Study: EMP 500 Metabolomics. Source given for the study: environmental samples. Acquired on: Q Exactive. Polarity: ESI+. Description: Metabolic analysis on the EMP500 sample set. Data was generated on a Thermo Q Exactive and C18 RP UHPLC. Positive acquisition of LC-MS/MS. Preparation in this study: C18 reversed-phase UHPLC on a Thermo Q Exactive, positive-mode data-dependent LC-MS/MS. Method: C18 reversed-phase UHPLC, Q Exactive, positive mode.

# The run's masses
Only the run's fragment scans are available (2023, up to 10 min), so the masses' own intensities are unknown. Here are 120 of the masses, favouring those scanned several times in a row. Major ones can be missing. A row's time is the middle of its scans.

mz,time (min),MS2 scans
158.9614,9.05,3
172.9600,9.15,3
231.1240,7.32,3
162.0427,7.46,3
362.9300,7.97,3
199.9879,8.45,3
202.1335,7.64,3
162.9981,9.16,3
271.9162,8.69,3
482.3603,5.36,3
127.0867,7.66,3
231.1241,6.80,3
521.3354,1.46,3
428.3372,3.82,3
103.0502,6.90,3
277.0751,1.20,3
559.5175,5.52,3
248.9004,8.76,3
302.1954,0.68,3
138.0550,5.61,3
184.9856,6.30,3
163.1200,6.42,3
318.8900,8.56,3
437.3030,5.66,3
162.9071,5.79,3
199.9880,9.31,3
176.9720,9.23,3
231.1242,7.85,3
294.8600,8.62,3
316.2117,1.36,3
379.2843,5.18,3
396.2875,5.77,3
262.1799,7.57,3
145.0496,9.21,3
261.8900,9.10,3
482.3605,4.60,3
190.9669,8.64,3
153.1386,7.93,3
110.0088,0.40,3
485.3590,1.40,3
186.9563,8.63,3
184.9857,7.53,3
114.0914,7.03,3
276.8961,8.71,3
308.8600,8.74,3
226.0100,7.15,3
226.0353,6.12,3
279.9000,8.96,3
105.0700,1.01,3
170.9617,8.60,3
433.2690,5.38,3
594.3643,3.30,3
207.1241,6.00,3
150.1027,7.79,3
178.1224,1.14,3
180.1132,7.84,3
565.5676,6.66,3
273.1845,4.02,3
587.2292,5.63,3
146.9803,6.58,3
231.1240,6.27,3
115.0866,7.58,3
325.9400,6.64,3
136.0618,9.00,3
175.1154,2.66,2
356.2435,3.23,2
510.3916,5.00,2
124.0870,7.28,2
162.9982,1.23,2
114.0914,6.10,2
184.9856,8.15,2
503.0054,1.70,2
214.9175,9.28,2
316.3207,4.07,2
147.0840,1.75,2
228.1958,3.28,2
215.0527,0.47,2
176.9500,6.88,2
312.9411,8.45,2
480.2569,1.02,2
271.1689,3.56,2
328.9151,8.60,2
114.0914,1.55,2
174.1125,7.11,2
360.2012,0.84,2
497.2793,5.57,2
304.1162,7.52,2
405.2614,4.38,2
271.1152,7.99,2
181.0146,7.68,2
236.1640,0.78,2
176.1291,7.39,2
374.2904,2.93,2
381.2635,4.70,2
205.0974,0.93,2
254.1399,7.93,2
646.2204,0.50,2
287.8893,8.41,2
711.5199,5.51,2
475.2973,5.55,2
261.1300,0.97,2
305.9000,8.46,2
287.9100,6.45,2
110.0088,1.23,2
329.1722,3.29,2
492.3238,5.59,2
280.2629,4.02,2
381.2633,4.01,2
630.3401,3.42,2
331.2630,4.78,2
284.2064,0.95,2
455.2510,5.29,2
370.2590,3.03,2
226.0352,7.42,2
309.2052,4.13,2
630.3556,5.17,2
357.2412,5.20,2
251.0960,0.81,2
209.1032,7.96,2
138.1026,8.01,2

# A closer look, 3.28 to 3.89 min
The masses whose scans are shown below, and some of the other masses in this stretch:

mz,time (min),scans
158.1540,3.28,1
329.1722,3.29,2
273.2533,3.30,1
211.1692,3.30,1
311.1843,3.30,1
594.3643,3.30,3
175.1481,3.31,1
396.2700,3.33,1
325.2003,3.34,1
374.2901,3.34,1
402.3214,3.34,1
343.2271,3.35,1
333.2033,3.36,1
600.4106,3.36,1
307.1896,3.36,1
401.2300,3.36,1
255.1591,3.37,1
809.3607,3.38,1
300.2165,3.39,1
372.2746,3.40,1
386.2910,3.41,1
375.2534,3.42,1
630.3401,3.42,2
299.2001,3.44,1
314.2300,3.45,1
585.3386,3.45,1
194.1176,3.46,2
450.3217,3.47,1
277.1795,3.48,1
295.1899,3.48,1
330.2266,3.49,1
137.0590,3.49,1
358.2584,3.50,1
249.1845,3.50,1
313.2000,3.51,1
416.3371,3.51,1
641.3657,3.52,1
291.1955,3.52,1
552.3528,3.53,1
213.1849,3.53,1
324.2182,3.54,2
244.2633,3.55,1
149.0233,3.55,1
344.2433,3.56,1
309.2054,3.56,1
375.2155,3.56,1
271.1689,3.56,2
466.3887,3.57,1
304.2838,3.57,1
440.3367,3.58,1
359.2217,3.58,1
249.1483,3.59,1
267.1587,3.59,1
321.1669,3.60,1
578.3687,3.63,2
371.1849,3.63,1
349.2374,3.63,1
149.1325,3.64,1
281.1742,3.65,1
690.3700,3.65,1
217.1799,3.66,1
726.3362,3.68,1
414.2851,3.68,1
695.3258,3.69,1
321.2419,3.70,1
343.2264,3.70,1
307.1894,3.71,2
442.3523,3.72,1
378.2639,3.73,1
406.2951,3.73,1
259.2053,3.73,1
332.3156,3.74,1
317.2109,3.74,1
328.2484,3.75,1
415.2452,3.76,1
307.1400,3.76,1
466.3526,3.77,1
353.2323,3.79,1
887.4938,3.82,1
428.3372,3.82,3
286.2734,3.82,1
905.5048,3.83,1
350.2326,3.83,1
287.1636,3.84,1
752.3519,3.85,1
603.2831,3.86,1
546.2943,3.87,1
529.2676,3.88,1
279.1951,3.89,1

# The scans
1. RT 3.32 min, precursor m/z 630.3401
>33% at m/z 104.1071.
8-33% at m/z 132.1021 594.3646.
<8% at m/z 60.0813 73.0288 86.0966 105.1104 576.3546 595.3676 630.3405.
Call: Precursor loses HCl to 594.3646. Fragments with one fitting formula: 132.1021 C6H14NO2+, 104.1071 C5H14NO+. Commonly read as 104.1071 (choline), though other structures fit.

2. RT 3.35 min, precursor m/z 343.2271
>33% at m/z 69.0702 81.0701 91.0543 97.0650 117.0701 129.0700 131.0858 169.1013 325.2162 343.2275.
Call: The ion is C22H31O3+. (p = 1.00).
Fragment ions:
- m/z 343.2275 precursor
- m/z 325.2162 C22H29O2+
- m/z 169.1013 C13H13+
- m/z 131.0858 C10H11+
- m/z 129.0700 C10H9+
- m/z 117.0701 C9H9+
- m/z 97.0650 C6H9O+
- m/z 91.0543 C7H7+
- m/z 81.0701 C6H9+
- m/z 69.0702 C5H9+

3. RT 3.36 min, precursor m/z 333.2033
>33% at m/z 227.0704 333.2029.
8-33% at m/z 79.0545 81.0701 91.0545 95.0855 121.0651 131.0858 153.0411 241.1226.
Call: Tentative composition C18H30NaO4+. (p = 0.59).
Fragment ions:
- m/z 333.2029 precursor
- m/z 131.0858 C10H11+
- m/z 121.0651 C8H9O+
- m/z 95.0855 C7H11+
- m/z 91.0545 C7H7+
- m/z 81.0701 C6H9+
- m/z 79.0545 C6H7+

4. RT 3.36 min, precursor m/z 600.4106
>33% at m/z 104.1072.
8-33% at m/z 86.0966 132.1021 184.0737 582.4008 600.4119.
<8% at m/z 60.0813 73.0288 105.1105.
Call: Ranked ion formulas (unconfirmed): C32H58NO9+, score 0.88. If right, neutral C32H57NO9, [M+H]+. Under C32H58NO9+: fragments: 582.4008 C32H56NO8+, 132.1021 C6H14NO2+, 104.1072 C5H14NO+, 86.0966 C5H12N+, 60.0813 C3H10N+.

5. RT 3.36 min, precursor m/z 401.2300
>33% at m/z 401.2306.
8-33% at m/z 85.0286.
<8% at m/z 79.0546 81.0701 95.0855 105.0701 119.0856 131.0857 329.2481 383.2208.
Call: Tentative composition C24H33O5+. This scan alone may not settle the call. (p = 0.58).
Fragment ions:
- m/z 401.2306 precursor
- m/z 383.2208 C24H31O4+
- m/z 329.2481 C22H33O2+
- m/z 131.0857 C10H11+
- m/z 119.0856 C9H11+
- m/z 105.0701 C8H9+
- m/z 95.0855 C7H11+
- m/z 85.0286 C4H5O2+
- m/z 81.0701 C6H9+
- m/z 79.0546 C6H7+

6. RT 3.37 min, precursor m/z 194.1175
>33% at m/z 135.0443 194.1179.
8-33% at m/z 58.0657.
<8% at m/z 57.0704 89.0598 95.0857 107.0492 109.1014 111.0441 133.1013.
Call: Ion C11H16NO2+, likely [M]+ of C11H16NO2; structure open. (p = 0.79).
Ranked candidates for C11H16NO2 [M]+:
- 0.46 (4-carboxyphenyl)methyl-trimethylazanium, C[N+](C)(C)Cc1ccc(C(=O)O)cc1
- 0.54 something else
Fragment ions:
- m/z 194.1179 precursor
- m/z 135.0443 C8H7O2+
- m/z 133.1013 C10H13+
- m/z 111.0441 C6H7O2+
- m/z 109.1014 C8H13+
- m/z 107.0492 C7H7O+
- m/z 95.0857 C7H11+
- m/z 58.0657 C3H8N+
- m/z 57.0704 C4H9+

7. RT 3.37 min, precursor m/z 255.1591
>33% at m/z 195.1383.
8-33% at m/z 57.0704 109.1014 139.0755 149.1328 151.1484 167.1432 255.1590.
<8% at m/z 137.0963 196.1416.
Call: The ion is C14H23O4+. (p = 0.99).
Fragment ions:
- m/z 255.1590 precursor
- m/z 195.1383 C12H19O2+
- m/z 167.1432 C11H19O+
- m/z 151.1484 C11H19+
- m/z 149.1328 C11H17+
- m/z 139.0755 C8H11O2+
- m/z 137.0963 C9H13O+
- m/z 109.1014 C8H13+
- m/z 57.0704 C4H9+

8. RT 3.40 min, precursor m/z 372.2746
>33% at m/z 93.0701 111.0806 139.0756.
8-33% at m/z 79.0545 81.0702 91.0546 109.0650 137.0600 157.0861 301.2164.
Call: Ion C20H38NO5+, likely [M+NH4]+ of C20H34O5; structure open. (p = 0.97).
Fragment ions:
- m/z 301.2164 C20H29O2+
- m/z 157.0861 C8H13O3+
- m/z 139.0756 C8H11O2+
- m/z 137.0600 C8H9O2+
- m/z 111.0806 C7H11O+
- m/z 109.0650 C7H9O+
- m/z 93.0701 C7H9+
- m/z 91.0546 C7H7+
- m/z 81.0702 C6H9+
- m/z 79.0545 C6H7+

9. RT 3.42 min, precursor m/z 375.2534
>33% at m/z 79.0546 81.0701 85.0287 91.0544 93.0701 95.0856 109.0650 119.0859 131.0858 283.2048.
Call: Ion C23H35O4+, likely [M+H]+ of C23H34O4; structure open. (p = 0.92).
Fragment ions:
- m/z 283.2048 C20H27O+
- m/z 131.0858 C10H11+
- m/z 119.0859 C9H11+
- m/z 109.0650 C7H9O+
- m/z 95.0856 C7H11+
- m/z 93.0701 C7H9+
- m/z 91.0544 C7H7+
- m/z 85.0287 C4H5O2+
- m/z 81.0701 C6H9+
- m/z 79.0546 C6H7+

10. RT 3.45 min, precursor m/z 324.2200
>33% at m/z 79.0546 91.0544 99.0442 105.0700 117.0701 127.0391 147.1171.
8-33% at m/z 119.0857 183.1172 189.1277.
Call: Fragments with one fitting formula: 147.1171 C11H15+, 119.0857 C9H11+, 117.0701 C9H9+, 105.0700 C8H9+, 99.0442 C5H7O2+, 91.0544 C7H7+, 79.0546 C6H7+. Commonly read as 91.0544 (benzyl or tropylium), though other structures fit. Ranked ion formulas (unconfirmed): C15H34NO4S+, score 0.15.

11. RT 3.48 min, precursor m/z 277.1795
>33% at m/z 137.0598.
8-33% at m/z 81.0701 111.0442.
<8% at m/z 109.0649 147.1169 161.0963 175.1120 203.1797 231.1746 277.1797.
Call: The ion is C17H25O3+. (p = 1.00).
Fragment ions:
- m/z 277.1797 precursor
- m/z 231.1746 C16H23O+
- m/z 203.1797 C15H23+
- m/z 175.1120 C12H15O+
- m/z 161.0963 C11H13O+
- m/z 147.1169 C11H15+
- m/z 137.0598 C8H9O2+
- m/z 111.0442 C6H7O2+
- m/z 109.0649 C7H9O+
- m/z 81.0701 C6H9+

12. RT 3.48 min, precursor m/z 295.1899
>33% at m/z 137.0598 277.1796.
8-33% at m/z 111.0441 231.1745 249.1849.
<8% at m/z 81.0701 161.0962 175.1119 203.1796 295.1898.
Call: The ion is C17H27O4+. (p = 0.99).
Fragment ions:
- m/z 295.1898 precursor
- m/z 277.1796 C17H25O3+
- m/z 249.1849 C16H25O2+
- m/z 231.1745 C16H23O+
- m/z 203.1796 C15H23+
- m/z 175.1119 C12H15O+
- m/z 161.0962 C11H13O+
- m/z 137.0598 C8H9O2+
- m/z 111.0441 C6H7O2+
- m/z 81.0701 C6H9+

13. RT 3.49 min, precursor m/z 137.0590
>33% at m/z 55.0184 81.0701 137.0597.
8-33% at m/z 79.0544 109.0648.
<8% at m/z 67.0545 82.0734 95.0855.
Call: The ion is C8H9O2+. (p = 1.00).
Fragment ions:
- m/z 137.0597 precursor
- m/z 109.0648 C7H9O+
- m/z 81.0701 C6H9+
- m/z 79.0544 C6H7+
- m/z 55.0184 C3H3O+

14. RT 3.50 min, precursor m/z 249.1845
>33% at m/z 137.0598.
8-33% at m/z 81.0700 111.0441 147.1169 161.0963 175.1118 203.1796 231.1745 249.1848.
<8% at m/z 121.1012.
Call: The ion is C16H25O2+. (p = 0.99).
Fragment ions:
- m/z 249.1848 precursor
- m/z 231.1745 C16H23O+
- m/z 203.1796 C15H23+
- m/z 175.1118 C12H15O+
- m/z 161.0963 C11H13O+
- m/z 147.1169 C11H15+
- m/z 137.0598 C8H9O2+
- m/z 121.1012 C9H13+
- m/z 111.0441 C6H7O2+
- m/z 81.0700 C6H9+

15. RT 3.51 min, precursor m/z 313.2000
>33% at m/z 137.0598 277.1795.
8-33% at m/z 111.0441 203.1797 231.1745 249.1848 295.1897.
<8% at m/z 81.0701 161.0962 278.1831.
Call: The ion is C17H29O5+. (p = 0.99).
Fragment ions:
- m/z 295.1897 C17H27O4+
- m/z 277.1795 C17H25O3+
- m/z 249.1848 C16H25O2+
- m/z 231.1745 C16H23O+
- m/z 203.1797 C15H23+
- m/z 161.0962 C11H13O+
- m/z 137.0598 C8H9O2+
- m/z 111.0441 C6H7O2+
- m/z 81.0701 C6H9+

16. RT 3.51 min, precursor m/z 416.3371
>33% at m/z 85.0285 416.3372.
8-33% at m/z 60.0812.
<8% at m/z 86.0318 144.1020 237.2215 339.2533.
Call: [M+H]+ of CAR 16:0;O, C23H45NO5 (rule-based lipid annotation).
Fragment ions:
- m/z 416.3372 precursor
- m/z 339.2533 C20H35O4+
- m/z 85.0285 C4H5O2+
- m/z 60.0812 C3H10N+

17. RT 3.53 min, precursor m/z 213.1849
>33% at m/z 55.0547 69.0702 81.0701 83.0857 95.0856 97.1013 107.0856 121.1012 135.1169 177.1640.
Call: The ion is C13H25O2+. (p = 1.00).
Ranked candidates:
- 0.04 13-Hydroxytridecanoic acid, O=C(O)CCCCCCCCCCCCO as [M+H-H2O]+
- 0.04 delta-Tridecalactone, CCCCCCCCC1CCCC(=O)O1 as [M+H]+
- 0.03 8-hydroxytridecanoic acid, CCCCCC(O)CCCCCCC(=O)O as [M+H-H2O]+
- 0.89 something else
Fragment ions:
- m/z 177.1640 C13H21+
- m/z 135.1169 C10H15+
- m/z 107.0856 C8H11+
- m/z 97.1013 C7H13+
- m/z 95.0856 C7H11+
- m/z 83.0857 C6H11+
- m/z 81.0701 C6H9+
- m/z 69.0702 C5H9+
- m/z 55.0547 C4H7+

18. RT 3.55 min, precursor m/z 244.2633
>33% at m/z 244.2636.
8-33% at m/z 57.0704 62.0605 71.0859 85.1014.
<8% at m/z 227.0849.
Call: The ion is C15H34NO+. (p = 1.00).
Fragment ions:
- m/z 244.2636 precursor
- m/z 85.1014 C6H13+
- m/z 71.0859 C5H11+
- m/z 62.0605 C2H8NO+
- m/z 57.0704 C4H9+

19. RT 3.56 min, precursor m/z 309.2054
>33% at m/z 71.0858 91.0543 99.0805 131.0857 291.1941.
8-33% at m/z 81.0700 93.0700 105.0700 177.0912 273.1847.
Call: The ion is C18H29O4+. (p = 0.98).
Ranked candidates for C18H30O5 [M+H-H2O]+:
- 0.22 CCCCCC(=O)CCC1C(O)CC(O)C1CC=CCC(=O)O
- 0.78 something else
Fragment ions:
- m/z 273.1847 C18H25O2+
- m/z 177.0912 C11H13O2+
- m/z 131.0857 C10H11+
- m/z 105.0700 C8H9+
- m/z 99.0805 C6H11O+
- m/z 93.0700 C7H9+
- m/z 91.0543 C7H7+
- m/z 81.0700 C6H9+
- m/z 71.0858 C5H11+

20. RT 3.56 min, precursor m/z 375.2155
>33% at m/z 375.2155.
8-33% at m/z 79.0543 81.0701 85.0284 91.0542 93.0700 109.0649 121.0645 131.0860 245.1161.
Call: The ion is C22H31O5+. (p = 1.00).
Fragment ions:
- m/z 375.2155 precursor
- m/z 131.0860 C10H11+
- m/z 121.0645 C8H9O+
- m/z 109.0649 C7H9O+
- m/z 93.0700 C7H9+
- m/z 91.0542 C7H7+
- m/z 85.0284 C4H5O2+
- m/z 81.0701 C6H9+
- m/z 79.0543 C6H7+

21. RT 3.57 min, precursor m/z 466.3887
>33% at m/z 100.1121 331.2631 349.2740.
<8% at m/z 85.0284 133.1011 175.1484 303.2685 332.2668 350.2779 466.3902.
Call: Ranked ion formulas (unconfirmed): C28H52NO4+, score 0.50. Under C28H52NO4+: assigned ions: 349.2740 C22H37O3+, 303.2685 C21H35O+, 100.1121 C6H14N+.

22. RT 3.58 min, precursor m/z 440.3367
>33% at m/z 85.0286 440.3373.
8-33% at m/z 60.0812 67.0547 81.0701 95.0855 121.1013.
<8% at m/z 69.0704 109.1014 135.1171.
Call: acylcarnitine; CAR 18:2;O; C25H45NO5; [M+H]+.
Fragment ions:
- m/z 440.3373 precursor
- m/z 135.1171 C10H15+
- m/z 121.1013 C9H13+
- m/z 109.1014 C8H13+
- m/z 95.0855 C7H11+
- m/z 85.0286 C4H5O2+
- m/z 81.0701 C6H9+
- m/z 69.0704 C5H9+
- m/z 67.0547 C5H7+
- m/z 60.0812 C3H10N+

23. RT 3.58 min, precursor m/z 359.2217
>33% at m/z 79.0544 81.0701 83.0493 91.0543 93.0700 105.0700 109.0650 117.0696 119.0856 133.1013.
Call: Ion C22H31O4+, likely [M+H]+ of C22H30O4; structure open. (p = 0.87).
Ranked candidates for C22H30O4 [M+H]+:
- 0.18 Canrenoic acid, CC12CCC(=O)C=C1C=CC1C2CCC2(C)C1CCC2(O)CCC(=O)O
- 0.82 something else
Fragment ions:
- m/z 133.1013 C10H13+
- m/z 119.0856 C9H11+
- m/z 117.0696 C9H9+
- m/z 109.0650 C7H9O+
- m/z 105.0700 C8H9+
- m/z 93.0700 C7H9+
- m/z 91.0543 C7H7+
- m/z 83.0493 C5H7O+
- m/z 81.0701 C6H9+
- m/z 79.0544 C6H7+

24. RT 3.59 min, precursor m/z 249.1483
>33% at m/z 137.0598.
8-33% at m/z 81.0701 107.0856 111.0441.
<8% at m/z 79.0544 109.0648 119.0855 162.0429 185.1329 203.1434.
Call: The ion is C15H21O3+. (p = 1.00).
Fragment ions:
- m/z 203.1434 C14H19O+
- m/z 185.1329 C14H17+
- m/z 137.0598 C8H9O2+
- m/z 119.0855 C9H11+
- m/z 111.0441 C6H7O2+
- m/z 109.0648 C7H9O+
- m/z 107.0856 C8H11+
- m/z 81.0701 C6H9+
- m/z 79.0544 C6H7+

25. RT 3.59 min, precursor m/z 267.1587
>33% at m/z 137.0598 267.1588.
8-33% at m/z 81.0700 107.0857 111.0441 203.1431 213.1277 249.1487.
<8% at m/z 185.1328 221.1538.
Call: The ion is C15H23O4+. (p = 1.00).
Fragment ions:
- m/z 267.1588 precursor
- m/z 249.1487 C15H21O3+
- m/z 221.1538 C14H21O2+
- m/z 213.1277 C15H17O+
- m/z 203.1431 C14H19O+
- m/z 185.1328 C14H17+
- m/z 137.0598 C8H9O2+
- m/z 111.0441 C6H7O2+
- m/z 107.0857 C8H11+
- m/z 81.0700 C6H9+

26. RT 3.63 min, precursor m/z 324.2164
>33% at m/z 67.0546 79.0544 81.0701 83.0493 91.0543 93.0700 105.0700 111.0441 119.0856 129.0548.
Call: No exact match. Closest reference: Prostaglandin E2 Ethanolamide, CCCCCC(O)C=CC1C(O)CC(=O)C1CC=CCCCC(=O)NCCO ([M+H-H2O]+ 378.2639), shifted by -54.0470 (-C4H6). Ion formula C18H30NO4+. The link is tentative.
Fragment ions:
- m/z 119.0856 C9H11+
- m/z 105.0700 C8H9+
- m/z 93.0700 C7H9+
- m/z 91.0543 C7H7+
- m/z 81.0701 C6H9+
- m/z 79.0544 C6H7+
- m/z 67.0546 C5H7+

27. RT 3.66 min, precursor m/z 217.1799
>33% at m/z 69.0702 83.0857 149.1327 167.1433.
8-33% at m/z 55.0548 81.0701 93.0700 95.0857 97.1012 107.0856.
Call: Level 3: related to the [M+H]+ ion of Dodecanedioic acid, O=C(O)CCCCCCCCCCC(=O)O, with +H2 -O (-13.9793 Da). Likely C12H24O3, observed as [M+H]+. Reads as a carbonyl reduced to CH2. Treat the relationship as a lead only.
Fragment ions:
- m/z 167.1433 C11H19O+
- m/z 149.1327 C11H17+
- m/z 107.0856 C8H11+
- m/z 97.1012 C7H13+
- m/z 95.0857 C7H11+
- m/z 93.0700 C7H9+
- m/z 83.0857 C6H11+
- m/z 81.0701 C6H9+
- m/z 69.0702 C5H9+
- m/z 55.0548 C4H7+

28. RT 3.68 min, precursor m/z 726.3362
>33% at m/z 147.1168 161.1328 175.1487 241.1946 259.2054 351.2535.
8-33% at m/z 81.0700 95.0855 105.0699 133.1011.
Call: Fragments with one fitting formula: 161.1328 C12H17+, 147.1168 C11H15+, 133.1011 C10H13+, 105.0699 C8H9+, 95.0855 C7H11+, 81.0700 C6H9+.

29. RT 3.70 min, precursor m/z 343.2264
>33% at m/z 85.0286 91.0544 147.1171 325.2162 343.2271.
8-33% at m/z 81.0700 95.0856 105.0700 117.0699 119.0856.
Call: The ion is C20H32NaO3+. Another ion of the same compound would help confirm this. (p = 0.91).
Fragment ions:
- m/z 343.2271 precursor
- m/z 147.1171 C11H15+
- m/z 119.0856 C9H11+
- m/z 117.0699 C9H9+
- m/z 105.0700 C8H9+
- m/z 95.0856 C7H11+
- m/z 91.0544 C7H7+
- m/z 85.0286 C4H5O2+
- m/z 81.0700 C6H9+

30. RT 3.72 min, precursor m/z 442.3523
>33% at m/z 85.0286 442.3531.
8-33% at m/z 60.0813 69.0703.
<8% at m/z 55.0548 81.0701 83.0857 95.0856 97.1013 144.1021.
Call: Lipid: CAR 18:1;O (C25H47NO5, [M+H]+).
Fragment ions:
- m/z 442.3531 precursor
- m/z 144.1021 C7H14NO2+
- m/z 97.1013 C7H13+
- m/z 85.0286 C4H5O2+
- m/z 83.0857 C6H11+
- m/z 69.0703 C5H9+
- m/z 60.0813 C3H10N+

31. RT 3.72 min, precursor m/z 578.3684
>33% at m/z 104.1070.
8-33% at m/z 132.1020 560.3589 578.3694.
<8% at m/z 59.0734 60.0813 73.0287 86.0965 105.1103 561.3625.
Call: Tentative composition C32H52NO8+. (p = 0.52).
Fragment ions:
- m/z 578.3694 precursor
- m/z 560.3589 C32H50NO7+
- m/z 132.1020 C6H14NO2+
- m/z 104.1070 C5H14NO+
- m/z 86.0965 C5H12N+
- m/z 60.0813 C3H10N+

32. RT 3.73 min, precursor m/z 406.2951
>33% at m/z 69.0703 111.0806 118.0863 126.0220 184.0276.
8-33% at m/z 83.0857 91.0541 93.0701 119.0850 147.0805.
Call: Tentative composition C24H40NO4+. (p = 0.86).
Fragment ions:
- m/z 147.0805 C10H11O+
- m/z 119.0850 C9H11+
- m/z 118.0863 C5H12NO2+
- m/z 111.0806 C7H11O+
- m/z 93.0701 C7H9+
- m/z 91.0541 C7H7+
- m/z 83.0857 C6H11+
- m/z 69.0703 C5H9+

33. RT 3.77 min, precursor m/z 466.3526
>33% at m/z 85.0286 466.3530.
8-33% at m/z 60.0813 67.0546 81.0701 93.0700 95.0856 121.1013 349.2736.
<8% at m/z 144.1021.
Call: [M+H]+ of CAR 20:3;O, C27H47NO5 (rule-based lipid annotation). Only the carbons, unsaturation and extra oxygens of the chain are known.
Fragment ions:
- m/z 466.3530 precursor
- m/z 349.2736 C22H37O3+
- m/z 144.1021 C7H14NO2+
- m/z 121.1013 C9H13+
- m/z 95.0856 C7H11+
- m/z 93.0700 C7H9+
- m/z 85.0286 C4H5O2+
- m/z 81.0701 C6H9+
- m/z 67.0546 C5H7+
- m/z 60.0813 C3H10N+

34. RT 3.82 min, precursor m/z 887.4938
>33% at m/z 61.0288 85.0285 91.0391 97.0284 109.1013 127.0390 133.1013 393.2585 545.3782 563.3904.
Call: Precursor loses C12H20O10 to 563.3904. Fragments with one fitting formula: 133.1013 C10H13+, 109.1013 C8H13+, 91.0391 C3H7O3+, 85.0285 C4H5O2+, 61.0288 C2H5O2+.

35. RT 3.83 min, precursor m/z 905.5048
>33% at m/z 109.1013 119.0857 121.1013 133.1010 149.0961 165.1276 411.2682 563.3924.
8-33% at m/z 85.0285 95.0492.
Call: Fragments with one fitting formula: 133.1010 C10H13+, 121.1013 C9H13+, 119.0857 C9H11+, 109.1013 C8H13+, 95.0492 C6H7O+, 85.0285 C4H5O2+.

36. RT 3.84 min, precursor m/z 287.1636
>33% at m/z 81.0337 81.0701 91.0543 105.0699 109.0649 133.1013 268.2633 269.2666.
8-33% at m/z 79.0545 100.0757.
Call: The ion is C18H23O3+. (p = 0.96).
Ranked candidates for C18H22O3 [M+H]+:
- 0.20 CC12CC(c3ccoc3)OC(=O)C1CCC1CCCC=C12
- 0.04 C=C=CCC=C1C(=O)OCC2C(=C)CCC3OC3CCC12
- 0.03 CC=CC=CC#CC=CC=CCCCCC(=O)OC(C)=O (in silico)
- 0.73 something else
Fragment ions:
- m/z 133.1013 C10H13+
- m/z 109.0649 C7H9O+
- m/z 105.0699 C8H9+
- m/z 91.0543 C7H7+
- m/z 81.0701 C6H9+
- m/z 81.0337 C5H5O+
- m/z 79.0545 C6H7+

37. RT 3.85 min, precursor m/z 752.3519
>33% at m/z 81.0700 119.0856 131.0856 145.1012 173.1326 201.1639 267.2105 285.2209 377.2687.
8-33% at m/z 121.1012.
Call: Fragments with one fitting formula: 173.1326 C13H17+, 145.1012 C11H13+, 131.0856 C10H11+, 121.1012 C9H13+, 119.0856 C9H11+, 81.0700 C6H9+. Ranked ion formulas (unconfirmed): C30H58NO20+, score 0.11.

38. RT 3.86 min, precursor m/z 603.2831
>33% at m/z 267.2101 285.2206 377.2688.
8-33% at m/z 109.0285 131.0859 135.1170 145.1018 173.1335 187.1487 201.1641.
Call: A weak lead: SQMG 20:5, C29H46O11S, [M+H]+. (p = 0.70).
Fragment ions:
- m/z 377.2688 C23H37O4+
- m/z 285.2206 C20H29O+
- m/z 267.2101 C20H27+
- m/z 201.1641 C15H21+
- m/z 187.1487 C14H19+
- m/z 173.1335 C13H17+
- m/z 145.1018 C11H13+
- m/z 135.1170 C10H15+
- m/z 131.0859 C10H11+
- m/z 109.0285 C6H5O2+

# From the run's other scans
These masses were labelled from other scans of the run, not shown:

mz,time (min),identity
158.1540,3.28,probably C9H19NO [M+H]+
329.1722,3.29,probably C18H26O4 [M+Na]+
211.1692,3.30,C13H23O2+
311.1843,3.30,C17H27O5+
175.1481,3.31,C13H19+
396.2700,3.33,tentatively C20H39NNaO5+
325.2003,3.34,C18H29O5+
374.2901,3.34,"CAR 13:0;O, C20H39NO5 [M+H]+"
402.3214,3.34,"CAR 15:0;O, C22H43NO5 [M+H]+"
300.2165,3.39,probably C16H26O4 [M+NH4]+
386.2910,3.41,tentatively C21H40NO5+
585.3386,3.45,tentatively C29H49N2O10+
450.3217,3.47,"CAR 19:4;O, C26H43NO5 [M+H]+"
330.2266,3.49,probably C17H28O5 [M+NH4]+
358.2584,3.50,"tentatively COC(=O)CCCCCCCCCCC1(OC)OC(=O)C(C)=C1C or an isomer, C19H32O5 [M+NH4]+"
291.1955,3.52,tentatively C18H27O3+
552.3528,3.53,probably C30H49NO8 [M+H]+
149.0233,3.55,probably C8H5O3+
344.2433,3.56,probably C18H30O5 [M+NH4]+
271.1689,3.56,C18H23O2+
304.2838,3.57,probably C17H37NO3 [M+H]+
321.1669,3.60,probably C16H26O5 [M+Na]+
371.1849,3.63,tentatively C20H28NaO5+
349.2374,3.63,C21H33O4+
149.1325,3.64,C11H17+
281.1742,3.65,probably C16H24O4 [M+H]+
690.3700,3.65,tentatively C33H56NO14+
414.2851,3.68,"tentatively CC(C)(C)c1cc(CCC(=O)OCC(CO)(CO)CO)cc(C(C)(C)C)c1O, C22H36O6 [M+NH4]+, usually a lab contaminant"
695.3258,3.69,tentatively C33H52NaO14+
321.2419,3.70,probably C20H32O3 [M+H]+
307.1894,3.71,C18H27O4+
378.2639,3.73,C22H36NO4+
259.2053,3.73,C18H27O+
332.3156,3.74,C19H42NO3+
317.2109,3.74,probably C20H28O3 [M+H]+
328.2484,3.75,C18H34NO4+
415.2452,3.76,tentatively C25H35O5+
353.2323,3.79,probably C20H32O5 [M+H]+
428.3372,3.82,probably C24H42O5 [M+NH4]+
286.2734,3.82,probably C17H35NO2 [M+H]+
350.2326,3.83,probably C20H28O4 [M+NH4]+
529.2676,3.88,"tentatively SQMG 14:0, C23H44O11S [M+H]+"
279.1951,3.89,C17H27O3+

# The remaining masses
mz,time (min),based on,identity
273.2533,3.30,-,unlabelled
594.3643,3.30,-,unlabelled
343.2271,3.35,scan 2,C22H31O3+
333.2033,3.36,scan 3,tentatively C18H30NaO4+
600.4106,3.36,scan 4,unlabelled
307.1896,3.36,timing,probably [M+H]+ of the molecule that gives 329.1722 (C18H26O4)
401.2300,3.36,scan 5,tentatively C24H33O5+
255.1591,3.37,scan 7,C14H23O4+
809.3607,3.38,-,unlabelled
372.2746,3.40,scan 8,probably C20H34O5 [M+NH4]+
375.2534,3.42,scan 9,probably C23H34O4 [M+H]+
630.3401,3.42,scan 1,unlabelled
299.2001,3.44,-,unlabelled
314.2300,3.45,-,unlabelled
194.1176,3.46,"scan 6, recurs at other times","probably C11H16NO2 [M]+ (perhaps background, or a peak's tail)"
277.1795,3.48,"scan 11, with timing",probably [M+H-2H2O]+ of the molecule that gives 330.2266 (C17H28O5)
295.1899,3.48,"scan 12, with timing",probably [M+H-H2O]+ of the molecule that gives 330.2266 (C17H28O5)
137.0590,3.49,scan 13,C8H9O2+
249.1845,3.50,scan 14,C16H25O2+
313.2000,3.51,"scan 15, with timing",probably [M+H]+ of the molecule that gives 330.2266 (C17H28O5)
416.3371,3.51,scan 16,"CAR 16:0;O, C23H45NO5 [M+H]+"
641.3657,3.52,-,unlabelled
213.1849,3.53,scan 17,C13H25O2+
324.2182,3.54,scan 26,C18H30NO4+
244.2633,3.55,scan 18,C15H34NO+
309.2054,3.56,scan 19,C18H29O4+
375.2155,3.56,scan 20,C22H31O5+
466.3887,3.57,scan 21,unlabelled
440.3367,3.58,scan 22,"CAR 18:2;O, C25H45NO5 [M+H]+"
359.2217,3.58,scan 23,probably C22H30O4 [M+H]+
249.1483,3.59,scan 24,C15H21O3+
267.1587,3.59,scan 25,C15H23O4+
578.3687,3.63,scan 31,tentatively C32H52NO8+
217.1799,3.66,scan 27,probably C12H24O3 [M+H]+
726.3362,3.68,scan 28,unlabelled
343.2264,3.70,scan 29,probably C20H32NaO3+
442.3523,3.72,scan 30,"CAR 18:1;O, C25H47NO5 [M+H]+"
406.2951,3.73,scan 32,tentatively C24H40NO4+
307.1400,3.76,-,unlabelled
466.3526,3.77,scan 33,"CAR 20:3;O, C27H47NO5 [M+H]+"
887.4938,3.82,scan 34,unlabelled
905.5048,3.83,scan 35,unlabelled
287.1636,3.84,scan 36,C18H23O3+
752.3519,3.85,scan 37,unlabelled
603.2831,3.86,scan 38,"tentatively SQMG 20:5, C29H46O11S [M+H]+"
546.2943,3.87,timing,probably [M+NH4]+ of the molecule that gives 529.2676 (tentatively SQMG 14:0)

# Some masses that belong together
- At 3.29 min, 2 masses probably come from one molecule, C18H26O4: 329.1722 [M+Na]+ and 307.1896 [M+H]+.
- At 3.49 min, 4 masses probably come from one molecule, C17H28O5: 330.2266 [M+NH4]+, 313.2000 [M+H]+, 295.1899 [M+H-H2O]+ and 277.1795 [M+H-2H2O]+.
- At 3.88 min, 2 masses probably come from one molecule, tentatively SQMG 14:0 (C23H44O11S): 529.2676 [M+H]+ and 546.2943 [M+NH4]+.